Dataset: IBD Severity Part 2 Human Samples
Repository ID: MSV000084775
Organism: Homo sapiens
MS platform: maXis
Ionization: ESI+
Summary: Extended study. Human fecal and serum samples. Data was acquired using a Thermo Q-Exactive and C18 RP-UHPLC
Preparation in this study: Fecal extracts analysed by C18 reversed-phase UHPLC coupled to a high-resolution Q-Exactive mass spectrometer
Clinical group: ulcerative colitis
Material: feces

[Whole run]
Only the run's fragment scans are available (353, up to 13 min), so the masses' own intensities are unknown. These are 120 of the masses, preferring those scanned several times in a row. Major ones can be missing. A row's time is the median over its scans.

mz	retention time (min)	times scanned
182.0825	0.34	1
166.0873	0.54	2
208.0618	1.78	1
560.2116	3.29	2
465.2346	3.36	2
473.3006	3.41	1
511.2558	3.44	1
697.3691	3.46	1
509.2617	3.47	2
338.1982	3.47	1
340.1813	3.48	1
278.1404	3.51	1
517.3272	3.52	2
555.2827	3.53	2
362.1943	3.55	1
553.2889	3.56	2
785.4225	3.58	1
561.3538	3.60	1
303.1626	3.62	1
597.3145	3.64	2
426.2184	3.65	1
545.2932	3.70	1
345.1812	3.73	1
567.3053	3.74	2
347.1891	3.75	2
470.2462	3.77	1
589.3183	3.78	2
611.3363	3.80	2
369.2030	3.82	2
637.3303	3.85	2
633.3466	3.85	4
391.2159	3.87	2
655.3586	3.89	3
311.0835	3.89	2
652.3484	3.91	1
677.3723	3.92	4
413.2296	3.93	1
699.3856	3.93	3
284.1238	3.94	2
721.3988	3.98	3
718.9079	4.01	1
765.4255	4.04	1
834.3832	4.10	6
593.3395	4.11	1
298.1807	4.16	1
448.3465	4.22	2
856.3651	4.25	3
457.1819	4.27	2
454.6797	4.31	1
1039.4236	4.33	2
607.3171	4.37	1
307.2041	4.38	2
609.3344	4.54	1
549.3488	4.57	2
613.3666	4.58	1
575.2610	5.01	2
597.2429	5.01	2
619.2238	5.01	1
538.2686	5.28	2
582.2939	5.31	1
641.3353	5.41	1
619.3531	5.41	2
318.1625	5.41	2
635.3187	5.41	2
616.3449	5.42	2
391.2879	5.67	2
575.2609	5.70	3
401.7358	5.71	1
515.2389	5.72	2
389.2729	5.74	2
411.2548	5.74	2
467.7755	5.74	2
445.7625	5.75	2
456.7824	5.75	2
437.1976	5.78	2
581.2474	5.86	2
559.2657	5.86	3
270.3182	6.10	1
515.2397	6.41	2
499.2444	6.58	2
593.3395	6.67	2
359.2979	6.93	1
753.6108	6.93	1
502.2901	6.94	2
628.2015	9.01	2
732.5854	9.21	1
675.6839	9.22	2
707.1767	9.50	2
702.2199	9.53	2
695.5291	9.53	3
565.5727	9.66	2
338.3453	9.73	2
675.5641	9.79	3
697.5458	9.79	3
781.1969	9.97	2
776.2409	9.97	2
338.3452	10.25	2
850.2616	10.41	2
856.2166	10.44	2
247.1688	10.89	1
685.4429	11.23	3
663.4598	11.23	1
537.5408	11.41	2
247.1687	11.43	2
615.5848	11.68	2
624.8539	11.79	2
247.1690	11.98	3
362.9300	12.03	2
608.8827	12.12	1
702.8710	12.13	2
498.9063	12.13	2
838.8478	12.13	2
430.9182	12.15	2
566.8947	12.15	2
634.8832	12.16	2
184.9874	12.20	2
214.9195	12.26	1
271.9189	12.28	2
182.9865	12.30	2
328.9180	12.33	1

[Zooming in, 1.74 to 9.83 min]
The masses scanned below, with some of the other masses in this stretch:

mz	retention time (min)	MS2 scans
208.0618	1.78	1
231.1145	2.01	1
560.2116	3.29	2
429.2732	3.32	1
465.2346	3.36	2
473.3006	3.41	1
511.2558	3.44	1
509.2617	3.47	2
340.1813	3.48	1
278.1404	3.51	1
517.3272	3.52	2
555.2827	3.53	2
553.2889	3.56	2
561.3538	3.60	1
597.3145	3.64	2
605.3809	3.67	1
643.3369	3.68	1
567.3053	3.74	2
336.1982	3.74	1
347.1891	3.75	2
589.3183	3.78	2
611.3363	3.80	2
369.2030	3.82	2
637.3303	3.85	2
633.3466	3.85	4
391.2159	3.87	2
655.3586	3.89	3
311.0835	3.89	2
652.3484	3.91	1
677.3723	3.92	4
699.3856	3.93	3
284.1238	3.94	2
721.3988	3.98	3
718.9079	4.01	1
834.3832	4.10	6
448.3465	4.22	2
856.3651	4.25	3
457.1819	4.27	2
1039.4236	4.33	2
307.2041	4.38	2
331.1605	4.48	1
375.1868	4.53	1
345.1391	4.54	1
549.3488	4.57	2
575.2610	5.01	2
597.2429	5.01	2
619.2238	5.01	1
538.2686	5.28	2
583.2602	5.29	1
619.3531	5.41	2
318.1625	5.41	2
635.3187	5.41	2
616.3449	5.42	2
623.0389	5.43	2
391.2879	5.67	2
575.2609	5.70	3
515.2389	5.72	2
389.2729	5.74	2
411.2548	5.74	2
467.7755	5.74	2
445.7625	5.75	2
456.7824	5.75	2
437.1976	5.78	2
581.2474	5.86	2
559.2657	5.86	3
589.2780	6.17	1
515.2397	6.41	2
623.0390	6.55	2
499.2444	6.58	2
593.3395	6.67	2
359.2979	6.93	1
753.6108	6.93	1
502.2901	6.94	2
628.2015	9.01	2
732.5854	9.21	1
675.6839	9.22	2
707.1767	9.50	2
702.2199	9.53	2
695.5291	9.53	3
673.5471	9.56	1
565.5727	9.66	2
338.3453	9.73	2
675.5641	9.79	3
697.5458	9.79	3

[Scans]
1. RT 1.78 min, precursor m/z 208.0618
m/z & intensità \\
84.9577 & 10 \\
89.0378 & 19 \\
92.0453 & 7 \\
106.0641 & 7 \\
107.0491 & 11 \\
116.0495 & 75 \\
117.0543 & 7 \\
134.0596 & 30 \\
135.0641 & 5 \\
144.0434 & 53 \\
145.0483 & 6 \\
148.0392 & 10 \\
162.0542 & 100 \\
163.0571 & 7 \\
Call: C10H10NO4+; most likely C10H9NO4 as [M+H]+. No structure assigned. (p = 0.99). Likely class: Indoles and derivatives.
Fragment ions: 162.0542 = C9H8NO2+ loss of CH2O2; 148.0392 = C8H6NO2+ loss of C2H4O2; 144.0434 = C9H6NO+ loss of CH2O2 + H2O; 134.0596 = C8H8NO+ loss of C2H2O3; 116.0495 = C8H6N+ loss of C2H4O4; 107.0491 = C7H7O+ loss of C3H3NO3; 106.0641 = C7H8N+ loss of C3H2O4; 89.0378 = C7H5+ loss of C3H5NO4
Structure candidates for C10H9NO4 [M+H]+, most likely first: 0.14 2-(7-hydroxy-2-oxo-1,3-dihydroindol-3-yl)acetic acid, O=C(O)CC1C(=O)Nc2c(O)cccc21; 0.05 2-(6-hydroxy-2-oxo-1,3-dihydroindol-3-yl)acetic acid, O=C(O)CC1C(=O)Nc2cc(O)ccc21; 0.03 2-(5-hydroxy-2-oxo-1,3-dihydroindol-3-yl)acetic acid, O=C(O)CC1C(=O)Nc2ccc(O)cc21 (in silico); 0.78 none of these

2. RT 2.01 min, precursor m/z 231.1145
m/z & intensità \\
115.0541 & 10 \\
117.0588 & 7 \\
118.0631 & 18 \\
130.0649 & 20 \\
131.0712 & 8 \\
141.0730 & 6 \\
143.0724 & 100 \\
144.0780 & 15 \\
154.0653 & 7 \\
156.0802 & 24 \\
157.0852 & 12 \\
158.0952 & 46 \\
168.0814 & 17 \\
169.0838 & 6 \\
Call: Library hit: Tetrahydroharman-3-carboxylic acid; C13H14N2O2; [M+H]+; O=C(O)C1Cc2c([nH]c3ccccc23)C(C)N1.
Fragment ions: 168.0814 = C12H10N+ loss of CH5NO2; 158.0952 = C11H12N+ loss of C2H3NO2; 156.0802 = C11H10N+ loss of C2H5NO2; 154.0653 = C11H8N+ loss of C2H7NO2; 143.0724 = C10H9N+•; 130.0649 = C9H8N+ indolylmethyl (quinolinium); 115.0541 = C9H7+ loss of C4H8N2O2

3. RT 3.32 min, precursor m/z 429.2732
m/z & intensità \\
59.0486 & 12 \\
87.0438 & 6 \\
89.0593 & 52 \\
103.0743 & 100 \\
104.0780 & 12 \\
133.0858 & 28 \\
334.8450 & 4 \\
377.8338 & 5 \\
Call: [M+H]+ of C19H40O10, probably nonaethylene glycol monomethyl ether, COCCOCCOCCOCCOCCOCCOCCOCCOCCO. (p = 0.74). Likely class: Organooxygen compounds.
Fragment ions: 133.0858 = C6H13O3+; 103.0743 = C5H11O2+ from *CCOCCOC; 89.0593 = C4H9O2+; 87.0438 = C4H7O2+; 59.0486 = C3H7O+
Structure candidates for C19H40O10 [M+H]+, most likely first: 0.74 nonaethylene glycol monomethyl ether, COCCOCCOCCOCCOCCOCCOCCOCCOCCO; 0.26 none of these

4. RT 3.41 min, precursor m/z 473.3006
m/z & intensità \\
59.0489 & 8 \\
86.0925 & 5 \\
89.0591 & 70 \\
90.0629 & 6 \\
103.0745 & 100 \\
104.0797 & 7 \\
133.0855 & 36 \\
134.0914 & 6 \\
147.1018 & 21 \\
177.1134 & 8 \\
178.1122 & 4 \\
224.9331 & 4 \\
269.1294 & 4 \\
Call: Tentatively COCCOCCOCCOCCOCCOCCOCCOCCOCCOCCO (C21H44O11, [M+H]+). (p = 0.60).
Fragment ions: 147.1018 = C7H15O3+; 133.0855 = C6H13O3+; 103.0745 = C5H11O2+; 89.0591 = C4H9O2+; 59.0489 = C3H7O+
Structure candidates for C21H44O11 [M+H]+, most likely first: 0.60 COCCOCCOCCOCCOCCOCCOCCOCCOCCOCCO; 0.40 none of these

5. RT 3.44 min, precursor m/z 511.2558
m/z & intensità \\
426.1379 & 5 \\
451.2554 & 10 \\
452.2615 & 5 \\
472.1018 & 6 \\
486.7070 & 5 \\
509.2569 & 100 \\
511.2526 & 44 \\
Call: Appears at about the same time as scan 4, and the two masses fit one molecule, C21H44O11, as [M+H]+ there and [M+K]+ here. So this ion is probably C21H44KO11+.

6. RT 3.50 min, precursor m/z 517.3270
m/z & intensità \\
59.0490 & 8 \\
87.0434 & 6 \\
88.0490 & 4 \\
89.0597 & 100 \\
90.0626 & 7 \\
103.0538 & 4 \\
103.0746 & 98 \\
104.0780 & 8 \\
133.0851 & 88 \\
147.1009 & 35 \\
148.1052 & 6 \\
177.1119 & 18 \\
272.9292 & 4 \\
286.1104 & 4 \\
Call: Tentatively COCCOCCOCCOCCOCCOCCOCCOCCOCCOCCOCCO (C23H48O12, [M+H]+). (p = 0.69). Likely class: Organooxygen compounds.
Fragment ions: 177.1119 = C8H17O4+; 147.1009 = C7H15O3+; 133.0851 = C6H13O3+; 103.0746 = C5H11O2+; 103.0538 = C8H7+; 89.0597 = C4H9O2+; 87.0434 = C4H7O2+; 59.0490 = C3H7O+
Structure candidates for C23H48O12 [M+H]+, most likely first: 0.69 COCCOCCOCCOCCOCCOCCOCCOCCOCCOCCOCCO; 0.31 none of these

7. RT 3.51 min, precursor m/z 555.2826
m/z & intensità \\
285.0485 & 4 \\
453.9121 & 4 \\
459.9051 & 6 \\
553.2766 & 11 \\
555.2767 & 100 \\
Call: Appears at about the same time as scan 6, and together they fit one molecule, C23H48O12, as [M+H]+ there and [M+K]+ here. So this ion is probably C23H48KO12+.

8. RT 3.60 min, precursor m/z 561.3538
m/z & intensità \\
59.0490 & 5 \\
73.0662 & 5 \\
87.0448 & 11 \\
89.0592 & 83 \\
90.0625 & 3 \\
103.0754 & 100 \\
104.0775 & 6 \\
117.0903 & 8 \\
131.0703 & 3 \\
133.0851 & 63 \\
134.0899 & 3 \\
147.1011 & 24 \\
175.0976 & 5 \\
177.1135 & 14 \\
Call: Tentatively COCCOCCOCCOCCOCCOCCOCCOCCOCCOCCOCCOCCO (C25H52O13, [M+H]+). (p = 0.64). Likely class: Organooxygen compounds.
Fragment ions: 147.1011 = C7H15O3+; 133.0851 = C6H13O3+; 117.0903 = C6H13O2+; 103.0754 = C5H11O2+; 89.0592 = C4H9O2+; 87.0448 = C4H7O2+; 59.0490 = C3H7O+
Structure candidates for C25H52O13 [M+H]+, most likely first: 0.64 COCCOCCOCCOCCOCCOCCOCCOCCOCCOCCOCCOCCO; 0.36 none of these

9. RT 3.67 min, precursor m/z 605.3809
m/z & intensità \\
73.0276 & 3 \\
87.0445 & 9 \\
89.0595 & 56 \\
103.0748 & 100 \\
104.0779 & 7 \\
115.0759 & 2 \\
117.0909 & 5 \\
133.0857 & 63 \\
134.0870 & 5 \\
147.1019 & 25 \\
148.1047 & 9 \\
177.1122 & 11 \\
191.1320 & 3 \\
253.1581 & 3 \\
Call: Tentatively COCCOCCOCCOCCOCCOCCOCCOCCOCCOCCOCCOCCOCCO (C27H56O14, [M+H]+). (p = 0.61).
Fragment ions: 177.1122 = C8H17O4+; 147.1019 = C7H15O3+; 133.0857 = C6H13O3+; 117.0909 = C6H13O2+; 103.0748 = C5H11O2+; 89.0595 = C4H9O2+; 87.0445 = C4H7O2+
Structure candidates for C27H56O14 [M+H]+, most likely first: 0.61 COCCOCCOCCOCCOCCOCCOCCOCCOCCOCCOCCOCCOCCO; 0.39 none of these

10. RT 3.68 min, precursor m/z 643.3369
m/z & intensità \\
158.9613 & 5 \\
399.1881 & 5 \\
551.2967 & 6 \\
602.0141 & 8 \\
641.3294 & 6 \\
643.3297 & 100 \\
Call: Elutes with scan 9, and together they fit one molecule, C27H56O14, as [M+H]+ there and [M+K]+ here. The ion is then C27H56KO14+.

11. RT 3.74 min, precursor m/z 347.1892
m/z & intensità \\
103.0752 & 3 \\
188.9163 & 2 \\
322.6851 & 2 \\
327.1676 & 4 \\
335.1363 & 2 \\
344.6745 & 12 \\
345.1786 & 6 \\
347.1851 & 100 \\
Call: Ion formula probably C20H27O5+. This scan alone may not settle the call.

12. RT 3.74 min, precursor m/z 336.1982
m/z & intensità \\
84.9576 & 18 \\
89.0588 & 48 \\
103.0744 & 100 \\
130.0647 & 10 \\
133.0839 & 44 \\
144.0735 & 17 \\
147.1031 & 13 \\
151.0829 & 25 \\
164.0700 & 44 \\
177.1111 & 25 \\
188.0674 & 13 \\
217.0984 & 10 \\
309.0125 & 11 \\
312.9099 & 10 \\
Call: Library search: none. Formula candidates: C14H30N3O4S+, score 0.39. Fragments with one fitting formula: 130.0647 C9H8N+, 89.0588 C4H9O2+.

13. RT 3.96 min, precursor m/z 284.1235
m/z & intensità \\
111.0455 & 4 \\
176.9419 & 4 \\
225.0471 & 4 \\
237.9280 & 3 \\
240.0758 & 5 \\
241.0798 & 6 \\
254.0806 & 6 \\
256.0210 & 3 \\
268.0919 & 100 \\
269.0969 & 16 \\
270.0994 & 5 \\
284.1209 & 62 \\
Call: [M]+ of Methylene Blue cation (C16H18N3S); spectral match. CN(C)c1ccc2nc3ccc(=[N+](C)C)cc-3sc2c1.
Fragment ions: 284.1209 = C16H18N3S+ (precursor); 241.0798 = C14H13N2S+ loss of C2H5N; 225.0471 = C13H9N2S+ loss of C3H9N

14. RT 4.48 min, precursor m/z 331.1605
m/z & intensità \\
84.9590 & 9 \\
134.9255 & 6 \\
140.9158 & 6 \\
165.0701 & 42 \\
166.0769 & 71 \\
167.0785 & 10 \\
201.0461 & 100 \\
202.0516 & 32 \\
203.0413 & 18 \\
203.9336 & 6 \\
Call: [M+H]+ of C19H23ClN2O, probably 2-[4-[(4-chlorophenyl)-phenylmethyl]piperazin-1-yl]ethanol, OCCN1CCN(C(c2ccccc2)c2ccc(Cl)cc2)CC1. (p = 0.73). Likely class: Benzene and substituted derivatives.
Fragment ions: 201.0461 = C13H10Cl+ from *C(c1ccccc1)c1ccc(Cl)cc1; 166.0769 = C13H10+•; 165.0701 = C13H9+ loss of C6H15ClN2O
Structure candidates for C19H23ClN2O [M+H]+, most likely first: 0.73 2-[4-[(4-chlorophenyl)-phenylmethyl]piperazin-1-yl]ethanol, OCCN1CCN(C(c2ccccc2)c2ccc(Cl)cc2)CC1; 0.27 none of these

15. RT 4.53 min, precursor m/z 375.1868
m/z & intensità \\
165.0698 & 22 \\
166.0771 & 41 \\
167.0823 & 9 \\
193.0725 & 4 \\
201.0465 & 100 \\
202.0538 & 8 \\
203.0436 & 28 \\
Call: Neutral formula C21H27ClN2O2 ([M+H]+); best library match Hydroxyzine, SMILES OCCOCCN1CCN(C(c2ccccc2)c2ccc(Cl)cc2)CC1.
Fragment ions: 201.0465 = C13H10Cl+ from *C(c1ccccc1)c1ccc(Cl)cc1; 193.0725 = C7H14ClN2O2+ loss of C14H14; 166.0771 = C13H10+•; 165.0698 = C13H9+

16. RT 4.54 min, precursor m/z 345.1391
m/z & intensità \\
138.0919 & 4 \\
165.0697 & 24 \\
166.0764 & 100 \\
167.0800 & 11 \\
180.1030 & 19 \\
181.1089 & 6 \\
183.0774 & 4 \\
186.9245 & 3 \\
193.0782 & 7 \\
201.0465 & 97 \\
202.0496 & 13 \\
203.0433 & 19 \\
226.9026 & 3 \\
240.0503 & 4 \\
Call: [M+H]+ of C19H21ClN2O2, probably De(carboxymethoxy) cetirizine acetic acid, O=C(O)CN1CCN(C(c2ccccc2)c2ccc(Cl)cc2)CC1. (p = 0.77).
Fragment ions: 201.0465 = C13H10Cl+ from *C(c1ccccc1)c1ccc(Cl)cc1; 193.0782 = C12H14Cl+ loss of C7H8N2O2; 166.0764 = C13H10+•; 165.0697 = C13H9+ loss of C6H13ClN2O2
Structure candidates for C19H21ClN2O2 [M+H]+, most likely first: 0.77 De(carboxymethoxy) cetirizine acetic acid, O=C(O)CN1CCN(C(c2ccccc2)c2ccc(Cl)cc2)CC1; 0.23 none of these

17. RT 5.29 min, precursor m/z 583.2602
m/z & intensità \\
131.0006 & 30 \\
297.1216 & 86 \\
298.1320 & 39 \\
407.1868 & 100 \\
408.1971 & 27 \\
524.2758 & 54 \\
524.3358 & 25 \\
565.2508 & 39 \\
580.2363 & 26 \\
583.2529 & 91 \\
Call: Ion formula probably C33H35N4O6+. (p = 0.78).
Fragment ions: 583.2529 = C33H35N4O6+ (precursor); 408.1971 = C28H26NO2+ loss of C5H9N3O4; 407.1868 = C26H23N4O+ loss of C7H12O5; 298.1320 = C20H16N3+; 297.1216 = C17H17N2O3+

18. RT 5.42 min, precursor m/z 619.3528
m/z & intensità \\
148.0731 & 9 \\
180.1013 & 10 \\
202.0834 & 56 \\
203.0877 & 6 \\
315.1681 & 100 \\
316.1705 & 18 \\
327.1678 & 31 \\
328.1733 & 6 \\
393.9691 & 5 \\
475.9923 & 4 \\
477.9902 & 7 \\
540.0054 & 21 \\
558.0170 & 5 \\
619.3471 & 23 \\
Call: [M+Na]+ of C33H48N4O6, probably Stercobilinogen, CCC1C(=O)NC(Cc2[nH]c(Cc3[nH]c(CC4NC(=O)C(C)C4CC)c(C)c3CCC(=O)O)c(CCC(=O)O)c2C)C1C. (p = 0.71).
Fragment ions: 619.3471 = C33H48N4NaO6+ (precursor); 202.0834 = C10H13NNaO2+; 180.1013 = C10H14NO2+; 148.0731 = C7H11NNaO+
Structure candidates for C33H48N4O6 [M+Na]+, most likely first: 0.71 Stercobilinogen, CCC1C(=O)NC(Cc2[nH]c(Cc3[nH]c(CC4NC(=O)C(C)C4CC)c(C)c3CCC(=O)O)c(CCC(=O)O)c2C)C1C; 0.29 none of these

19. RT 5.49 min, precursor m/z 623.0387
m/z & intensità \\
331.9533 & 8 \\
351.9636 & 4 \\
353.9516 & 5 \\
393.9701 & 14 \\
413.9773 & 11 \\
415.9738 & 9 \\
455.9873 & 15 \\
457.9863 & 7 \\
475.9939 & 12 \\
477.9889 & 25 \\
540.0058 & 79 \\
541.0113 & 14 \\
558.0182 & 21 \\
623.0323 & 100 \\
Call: Reads as inorganic or metal-containing ion. This scan alone may not settle the call. (p = 0.78)

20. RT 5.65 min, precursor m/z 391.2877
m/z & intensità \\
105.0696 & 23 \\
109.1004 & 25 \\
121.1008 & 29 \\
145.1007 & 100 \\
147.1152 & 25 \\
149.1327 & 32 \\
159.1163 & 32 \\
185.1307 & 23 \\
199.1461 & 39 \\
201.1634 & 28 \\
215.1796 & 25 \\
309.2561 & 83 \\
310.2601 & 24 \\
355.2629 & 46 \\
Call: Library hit: 12-Ketolithocholic acid; C24H38O4; [M+H]+; CC(CCC(=O)O)C1CCC2C3CCC4CC(O)CCC4(C)C3CC(=O)C12C.
Fragment ions: 355.2629 = C24H35O2+ loss of 2 H2O; 309.2561 = C23H33+; 215.1796 = C16H23+ loss of C8H16O4; 201.1634 = C15H21+ loss of C9H18O4; 185.1307 = C14H17+; 159.1163 = C12H15+; 149.1327 = C11H17+; 145.1007 = C11H13+; 121.1008 = C9H13+; 109.1004 = C8H13+; 105.0696 = C8H9+

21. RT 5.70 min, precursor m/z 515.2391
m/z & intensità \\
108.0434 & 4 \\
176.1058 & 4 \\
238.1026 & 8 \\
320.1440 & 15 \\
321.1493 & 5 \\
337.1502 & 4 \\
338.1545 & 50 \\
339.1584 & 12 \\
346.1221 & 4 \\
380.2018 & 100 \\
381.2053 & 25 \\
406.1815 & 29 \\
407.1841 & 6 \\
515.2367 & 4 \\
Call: C31H32FN2O4+; most likely C31H31FN2O4 as [M+H]+. No structure assigned. (p = 0.85).
Fragment ions: 515.2367 = C31H32FN2O4+ (precursor); 346.1221 = C22H17FNO2+ loss of C9H15NO2; 238.1026 = C16H13FN+; 176.1058 = C11H14NO+
Structure candidates for C31H31FN2O4 [M+H]+, most likely first: 0.16 CC(C)c1c(C(=O)Nc2ccc(O)cc2)c(-c2ccccc2)c(-c2ccc(F)cc2)n1CCCCC(=O)O (in silico); 0.84 none of these

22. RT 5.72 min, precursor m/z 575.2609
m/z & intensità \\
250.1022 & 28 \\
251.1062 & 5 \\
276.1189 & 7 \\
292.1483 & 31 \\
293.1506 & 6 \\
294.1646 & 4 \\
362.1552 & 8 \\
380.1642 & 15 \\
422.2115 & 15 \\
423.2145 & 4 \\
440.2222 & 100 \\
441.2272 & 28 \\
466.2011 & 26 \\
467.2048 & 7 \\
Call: Tentative: para-Hydroxyatorvastatin (C33H35FN2O6, [M+H]+), CC(C)c1c(C(=O)Nc2ccc(O)cc2)c(-c2ccccc2)c(-c2ccc(F)cc2)n1CCC(O)CC(O)CC(=O)O, or a close isomer. The spectrum does not separate it from ortho-Hydroxyatorvastatin (CC(C)c1c(C(=O)Nc2ccccc2O)c(-c2ccccc2)c(-c2ccc(F)cc2)n1CCC(O)CC(O)CC(=O)O).
Fragment ions: 294.1646 = C20H21FN+; 292.1483 = C20H19FN+; 276.1189 = C19H15FN+; 250.1022 = C17H13FN+

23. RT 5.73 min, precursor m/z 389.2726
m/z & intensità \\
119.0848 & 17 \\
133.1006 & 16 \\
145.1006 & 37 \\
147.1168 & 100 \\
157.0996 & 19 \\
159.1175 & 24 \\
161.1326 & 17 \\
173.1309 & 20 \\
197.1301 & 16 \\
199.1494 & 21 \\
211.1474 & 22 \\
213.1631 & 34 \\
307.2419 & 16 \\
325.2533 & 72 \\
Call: The ion is C24H37O4+. (p = 1.00).
Fragment ions: 325.2533 = C23H33O+ loss of CH2O2 + H2O; 307.2419 = C23H31+; 213.1631 = C16H21+ loss of C8H16O4; 211.1474 = C16H19+ loss of C8H18O4; 173.1309 = C13H17+; 161.1326 = C12H17+; 157.0996 = C12H13+; 147.1168 = C11H15+; 145.1006 = C11H13+; 133.1006 = C10H13+; 119.0848 = C9H11+

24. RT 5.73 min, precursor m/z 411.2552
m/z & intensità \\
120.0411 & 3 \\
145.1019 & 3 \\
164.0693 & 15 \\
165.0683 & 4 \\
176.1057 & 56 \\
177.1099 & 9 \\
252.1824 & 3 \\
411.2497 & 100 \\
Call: The ion is C24H36NaO4+. This scan alone may not settle the call.

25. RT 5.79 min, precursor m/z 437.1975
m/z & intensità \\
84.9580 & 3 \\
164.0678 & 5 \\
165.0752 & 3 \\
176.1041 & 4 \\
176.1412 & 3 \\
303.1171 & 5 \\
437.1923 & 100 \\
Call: Ion formula probably C24H30NaO6+. This scan alone may not settle the call. (p = 0.71).
Fragment ions: 437.1923 = C24H30NaO6+ (precursor); 165.0752 = C6H13O5+
Structure candidates for C24H30O6 [M+Na]+, most likely first: 0.10 Dimethyldibenzylidene sorbitol, Cc1ccc(C2OC3COC(c4ccc(C)c(C)c4)OC3C(C(O)CO)O2)cc1C; 0.05 CCc1ccc(C2OC3COC(c4ccc(CC)cc4)OC3C(C(O)CO)O2)cc1; 0.85 none of these

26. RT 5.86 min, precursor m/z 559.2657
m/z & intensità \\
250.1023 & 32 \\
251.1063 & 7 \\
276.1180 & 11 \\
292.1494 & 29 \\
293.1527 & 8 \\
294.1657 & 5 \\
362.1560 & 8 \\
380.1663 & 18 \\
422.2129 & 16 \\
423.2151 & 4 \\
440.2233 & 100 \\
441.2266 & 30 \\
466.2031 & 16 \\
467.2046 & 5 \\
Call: C33H36FN2O5+; most likely C33H35FN2O5 as [M+H]+. No structure assigned. (p = 1.00).
Fragment ions: 380.1663 = C23H23FNO3+ loss of C10H13NO2; 362.1560 = C23H21FNO2+ loss of C10H15NO3; 294.1657 = C20H21FN+; 292.1494 = C20H19FN+; 276.1180 = C19H15FN+; 250.1023 = C17H13FN+

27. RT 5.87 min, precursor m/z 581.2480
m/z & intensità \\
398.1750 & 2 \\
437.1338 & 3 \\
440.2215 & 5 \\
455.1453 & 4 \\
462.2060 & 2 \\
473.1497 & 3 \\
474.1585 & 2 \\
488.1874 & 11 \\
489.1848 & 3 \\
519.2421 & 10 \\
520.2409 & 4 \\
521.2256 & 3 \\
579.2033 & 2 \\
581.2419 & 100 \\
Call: Elutes with scan 26, and the two masses fit one molecule, C33H35FN2O5, as [M+H]+ there and [M+Na]+ here. So this ion is probably C33H35FN2NaO5+.
Fragment ions: 581.2419 = C33H35FN2NaO5+ (precursor); 521.2256 = C32H34NaO5+ loss of CHFN2; 520.2409 = C32H35NNaO4+ loss of CFNO; 519.2421 = C32H33FN2NaO2+ loss of CH2O3; 488.1874 = C29H27FNO5+ loss of C4H8NNa; 437.1338 = C26H22NaO5+ loss of C7H13FN2

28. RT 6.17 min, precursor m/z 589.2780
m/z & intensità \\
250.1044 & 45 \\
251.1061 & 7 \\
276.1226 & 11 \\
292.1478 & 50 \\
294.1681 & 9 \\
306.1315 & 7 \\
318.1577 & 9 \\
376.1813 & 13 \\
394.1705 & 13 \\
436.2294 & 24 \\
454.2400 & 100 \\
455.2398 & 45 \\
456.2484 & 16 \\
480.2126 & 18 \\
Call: C34H38FN2O6+; most likely C34H37FN2O6 as [M+H]+. No structure assigned. (p = 0.95).
Fragment ions: 480.2126 = C31H30NO4+ loss of C3H8FNO2; 455.2398 = C27H35O6+ loss of C7H3FN2; 306.1315 = C16H20NO5+; 294.1681 = C16H24NO4+; 292.1478 = C20H19FN+
Structure candidates for C34H37FN2O6 [M+H]+, most likely first: 0.06 COC(=O)CC(O)CC(O)CCn1c(-c2ccc(F)cc2)c(-c2ccccc2)c(C(=O)Nc2ccc(O)cc2)c1C(C)C (in silico); 0.06 COC(=O)CC(O)CC(O)CCn1c(-c2ccc(F)cc2)c(-c2ccccc2)c(C(=O)Nc2ccccc2O)c1C(C)C (in silico); 0.88 none of these

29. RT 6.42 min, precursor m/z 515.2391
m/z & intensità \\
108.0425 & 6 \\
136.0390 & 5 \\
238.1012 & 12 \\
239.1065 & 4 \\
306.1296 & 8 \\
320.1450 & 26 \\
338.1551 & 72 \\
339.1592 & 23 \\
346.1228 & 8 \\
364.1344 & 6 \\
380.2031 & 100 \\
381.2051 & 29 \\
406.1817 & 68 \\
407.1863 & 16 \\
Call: C31H32FN2O4+; most likely C31H31FN2O4 as [M+H]+. No structure assigned. (p = 0.84).
Fragment ions: 406.1817 = C25H25FNO3+ loss of C6H7NO; 380.2031 = C24H27FNO2+ loss of C7H5NO2; 346.1228 = C22H17FNO2+ loss of C9H15NO2; 320.1450 = C21H19FNO+ loss of C10H13NO3; 306.1296 = C20H17FNO+; 238.1012 = C16H13FN+
Structure candidates for C31H31FN2O4 [M+H]+, most likely first: 0.16 CC(C)c1c(C(=O)Nc2ccc(O)cc2)c(-c2ccccc2)c(-c2ccc(F)cc2)n1CCCCC(=O)O (in silico); 0.84 none of these

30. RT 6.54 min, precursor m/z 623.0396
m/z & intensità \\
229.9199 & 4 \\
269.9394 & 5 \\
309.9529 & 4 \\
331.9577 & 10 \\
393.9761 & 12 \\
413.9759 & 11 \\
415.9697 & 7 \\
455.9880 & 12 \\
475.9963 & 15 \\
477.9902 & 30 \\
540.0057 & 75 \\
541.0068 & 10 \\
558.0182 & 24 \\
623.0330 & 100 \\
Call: Reads as inorganic or metal-containing ion. This scan alone may not settle the call. (p = 0.78)

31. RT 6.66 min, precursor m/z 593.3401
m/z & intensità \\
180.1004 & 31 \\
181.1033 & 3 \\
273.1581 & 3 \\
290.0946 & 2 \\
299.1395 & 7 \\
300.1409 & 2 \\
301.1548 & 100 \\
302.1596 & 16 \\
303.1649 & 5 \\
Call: The ion is C33H45N4O6+. (p = 1.00). Likely class: Tetrapyrroles and derivatives.
Fragment ions: 301.1548 = C17H21N2O3+; 299.1395 = C17H19N2O3+; 180.1004 = C10H14NO2+

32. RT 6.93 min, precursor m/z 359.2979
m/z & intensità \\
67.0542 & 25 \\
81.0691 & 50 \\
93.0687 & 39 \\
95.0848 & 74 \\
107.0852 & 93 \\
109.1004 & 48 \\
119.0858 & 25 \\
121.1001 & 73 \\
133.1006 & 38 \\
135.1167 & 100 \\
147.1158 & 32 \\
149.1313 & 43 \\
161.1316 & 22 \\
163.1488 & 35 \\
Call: The ion is C24H39O2+. (p = 1.00).
Fragment ions: 161.1316 = C12H17+ loss of C12H22O2; 149.1313 = C11H17+; 147.1158 = C11H15+; 135.1167 = C10H15+; 133.1006 = C10H13+; 121.1001 = C9H13+; 119.0858 = C9H11+; 109.1004 = C8H13+; 107.0852 = C8H11+; 95.0848 = C7H11+; 93.0687 = C7H9+; 81.0691 = C6H9+; 67.0542 = C5H7+

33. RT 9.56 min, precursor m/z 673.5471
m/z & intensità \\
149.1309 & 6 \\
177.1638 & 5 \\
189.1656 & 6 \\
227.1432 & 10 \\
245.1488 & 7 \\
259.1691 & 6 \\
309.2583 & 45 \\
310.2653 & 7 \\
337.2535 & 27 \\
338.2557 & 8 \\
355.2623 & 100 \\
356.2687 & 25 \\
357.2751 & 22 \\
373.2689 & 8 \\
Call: C42H73O6+; most likely C42H72O6 as [M+H]+. No structure assigned. (p = 0.92).
Fragment ions: 356.2687 = C24H36O2+•; 355.2623 = C24H35O2+; 337.2535 = C24H33O+; 309.2583 = C23H33+; 259.1691 = C17H23O2+; 227.1432 = C16H19O+; 177.1638 = C13H21+
Structure candidates for C42H72O6 [M+H]+, most likely first: 0.09 CCCCCCC(O)CCCCCCCCCCC(=O)OC1CCC2(C)C(CCC3C2CC(=O)C2(C)C(C(C)CCC(=O)O)CCC32)C1 (in silico); 0.07 CCCCCCCCC=CCCCCCCCC(=O)OC1CCC2(C)C(C1)CC(O)C1C2CC(O)C2(C)C(C(C)CCC(=O)O)CCC12; 0.84 none of these

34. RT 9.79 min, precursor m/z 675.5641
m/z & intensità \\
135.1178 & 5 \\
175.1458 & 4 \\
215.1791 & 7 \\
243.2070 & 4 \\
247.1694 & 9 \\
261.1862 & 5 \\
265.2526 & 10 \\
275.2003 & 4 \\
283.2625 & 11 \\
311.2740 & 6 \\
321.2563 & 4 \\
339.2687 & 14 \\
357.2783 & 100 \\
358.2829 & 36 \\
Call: The ion is C42H75O6+. (p = 0.90). Likely class: Steroids and steroid derivatives.
Fragment ions: 357.2783 = C24H37O2+; 339.2687 = C24H35O+; 321.2563 = C24H33+; 311.2740 = C23H35+; 283.2625 = C18H35O2+; 275.2003 = C18H27O2+; 265.2526 = C18H33O+; 247.1694 = C16H23O2+; 215.1791 = C16H23+

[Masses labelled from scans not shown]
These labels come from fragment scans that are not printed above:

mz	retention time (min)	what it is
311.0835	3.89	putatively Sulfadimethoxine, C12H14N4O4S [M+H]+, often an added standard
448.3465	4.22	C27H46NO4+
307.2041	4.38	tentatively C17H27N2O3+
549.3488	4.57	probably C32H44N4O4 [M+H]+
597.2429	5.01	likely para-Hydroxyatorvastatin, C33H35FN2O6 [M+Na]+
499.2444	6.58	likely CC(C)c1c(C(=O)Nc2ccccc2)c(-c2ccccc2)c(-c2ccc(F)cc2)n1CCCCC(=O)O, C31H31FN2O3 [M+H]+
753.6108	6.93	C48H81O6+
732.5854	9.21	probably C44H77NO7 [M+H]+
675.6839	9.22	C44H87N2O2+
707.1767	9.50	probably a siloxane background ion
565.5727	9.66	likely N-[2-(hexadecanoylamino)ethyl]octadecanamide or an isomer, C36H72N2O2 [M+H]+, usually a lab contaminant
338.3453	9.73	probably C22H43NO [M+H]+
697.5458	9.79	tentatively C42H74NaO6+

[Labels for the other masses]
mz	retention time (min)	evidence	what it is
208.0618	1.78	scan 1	probably C10H9NO4 [M+H]+
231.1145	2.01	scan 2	putatively Tetrahydroharman-3-carboxylic acid, C13H14N2O2 [M+H]+
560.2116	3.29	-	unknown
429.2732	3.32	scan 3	likely nonaethylene glycol monomethyl ether, C19H40O10 [M+H]+, usually a lab contaminant
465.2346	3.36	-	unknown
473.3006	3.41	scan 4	tentatively COCCOCCOCCOCCOCCOCCOCCOCCOCCOCCO, C21H44O11 [M+H]+, usually a lab contaminant
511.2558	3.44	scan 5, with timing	probably [M+K]+ of the molecule that gives 473.3006 (tentatively COCCOCCOCCOCCOCCOCCOCCOCCOCCOCCO), usually a lab contaminant
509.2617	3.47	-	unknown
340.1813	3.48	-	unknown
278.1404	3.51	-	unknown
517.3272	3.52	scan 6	tentatively COCCOCCOCCOCCOCCOCCOCCOCCOCCOCCOCCO, C23H48O12 [M+H]+, usually a lab contaminant
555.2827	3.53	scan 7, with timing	probably [M+K]+ of the molecule that gives 517.3272 (tentatively COCCOCCOCCOCCOCCOCCOCCOCCOCCOCCOCCO), usually a lab contaminant
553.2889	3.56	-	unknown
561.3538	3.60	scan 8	tentatively COCCOCCOCCOCCOCCOCCOCCOCCOCCOCCOCCOCCO, C25H52O13 [M+H]+, usually a lab contaminant
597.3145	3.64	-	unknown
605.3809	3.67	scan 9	tentatively COCCOCCOCCOCCOCCOCCOCCOCCOCCOCCOCCOCCOCCO, C27H56O14 [M+H]+, usually a lab contaminant
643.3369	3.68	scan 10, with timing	probably [M+K]+ of the molecule that gives 605.3809 (tentatively COCCOCCOCCOCCOCCOCCOCCOCCOCCOCCOCCOCCOCCO), usually a lab contaminant
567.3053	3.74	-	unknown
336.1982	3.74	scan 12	unknown
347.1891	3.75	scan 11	tentatively C20H27O5+, in a PEG-type series, so probably a contaminant
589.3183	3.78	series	likely a PEG-type polymer or detergent, one of a series with steps of C2H4O
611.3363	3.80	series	likely a PEG-type polymer or detergent, one of a series with steps of C2H4O
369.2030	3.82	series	likely a PEG-type polymer or detergent, one of a series with steps of C2H4O
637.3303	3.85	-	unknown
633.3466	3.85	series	likely a PEG-type polymer or detergent, one of a series with steps of C2H4O
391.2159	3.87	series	likely a PEG-type polymer or detergent, one of a series with steps of C2H4O
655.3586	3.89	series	likely a PEG-type polymer or detergent, one of a series with steps of C2H4O
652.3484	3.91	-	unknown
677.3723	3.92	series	likely a PEG-type polymer or detergent, one of a series with steps of C2H4O
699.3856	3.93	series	likely a PEG-type polymer or detergent, one of a series with steps of C2H4O
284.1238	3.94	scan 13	putatively Methylene Blue cation, C16H18N3S [M]+
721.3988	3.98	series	likely a PEG-type polymer or detergent, one of a series with steps of C2H4O
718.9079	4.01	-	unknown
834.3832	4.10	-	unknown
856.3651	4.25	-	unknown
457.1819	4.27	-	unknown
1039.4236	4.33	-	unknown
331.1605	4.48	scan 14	likely 2-[4-[(4-chlorophenyl)-phenylmethyl]piperazin-1-yl]ethanol, C19H23ClN2O [M+H]+
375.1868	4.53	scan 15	putatively Hydroxyzine, C21H27ClN2O2 [M+H]+
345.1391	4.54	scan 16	likely De(carboxymethoxy) cetirizine acetic acid, C19H21ClN2O2 [M+H]+
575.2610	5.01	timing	probably [M+H]+ of the molecule that gives 597.2429 (likely para-Hydroxyatorvastatin)
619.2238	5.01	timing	probably [M+2Na-H]+ of the molecule that gives 597.2429 (likely para-Hydroxyatorvastatin)
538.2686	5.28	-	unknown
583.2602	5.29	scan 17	tentatively C33H35N4O6+
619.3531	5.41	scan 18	likely Stercobilinogen, C33H48N4O6 [M+Na]+
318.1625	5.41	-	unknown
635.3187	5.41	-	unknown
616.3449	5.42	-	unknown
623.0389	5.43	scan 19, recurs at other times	probably an inorganic or metal-containing ion (perhaps background, or a peak's tail)
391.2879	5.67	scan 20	putatively 12-Ketolithocholic acid, C24H38O4 [M+H]+
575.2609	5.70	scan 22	tentatively para-Hydroxyatorvastatin or an isomer, C33H35FN2O6 [M+H]+
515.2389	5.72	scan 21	probably C31H31FN2O4 [M+H]+
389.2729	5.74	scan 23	C24H37O4+
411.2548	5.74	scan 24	probably C24H36NaO4+
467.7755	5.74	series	likely a PEG-type polymer or detergent, one of a series with steps of C2H4O
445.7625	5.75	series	likely a PEG-type polymer or detergent, one of a series with steps of C2H4O
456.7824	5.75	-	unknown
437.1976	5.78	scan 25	tentatively C24H30NaO6+
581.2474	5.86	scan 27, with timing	probably [M+Na]+ of the molecule that gives 559.2657 (C33H35FN2O5)
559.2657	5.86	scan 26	probably C33H35FN2O5 [M+H]+
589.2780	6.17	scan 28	probably C34H37FN2O6 [M+H]+
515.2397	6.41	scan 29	probably C31H31FN2O4 [M+H]+
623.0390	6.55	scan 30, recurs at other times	probably an inorganic or metal-containing ion (perhaps background, or a peak's tail)
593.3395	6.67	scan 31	C33H45N4O6+
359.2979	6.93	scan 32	C24H39O2+
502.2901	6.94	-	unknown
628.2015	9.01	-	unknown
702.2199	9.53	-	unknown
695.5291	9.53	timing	probably [M+Na]+ of the molecule that gives 673.5471 (C42H72O6)
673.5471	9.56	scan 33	probably C42H72O6 [M+H]+
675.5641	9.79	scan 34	C42H75O6+

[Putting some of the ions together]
- At 3.41 min, 2 masses probably come from one molecule, tentatively COCCOCCOCCOCCOCCOCCOCCOCCOCCOCCO (C21H44O11), usually a lab contaminant: 473.3006 [M+H]+ and 511.2558 [M+K]+.
- At 3.52 min, 2 masses probably come from one molecule, tentatively COCCOCCOCCOCCOCCOCCOCCOCCOCCOCCOCCO (C23H48O12), usually a lab contaminant: 517.3272 [M+H]+ and 555.2827 [M+K]+.
- At 3.67 min, 2 masses probably come from one molecule, tentatively COCCOCCOCCOCCOCCOCCOCCOCCOCCOCCOCCOCCOCCO (C27H56O14), usually a lab contaminant: 605.3809 [M+H]+ and 643.3369 [M+K]+.
- At 5.01 min, 3 masses probably come from one molecule, likely para-Hydroxyatorvastatin (C33H35FN2O6): 597.2429 [M+Na]+, 575.2610 [M+H]+ and 619.2238 [M+2Na-H]+.
- At 5.86 min, 2 masses probably come from one molecule, C33H35FN2O5: 559.2657 [M+H]+ and 581.2474 [M+Na]+.
- At 9.56 min, 2 masses probably come from one molecule, C42H72O6: 673.5471 [M+H]+ and 695.5291 [M+Na]+.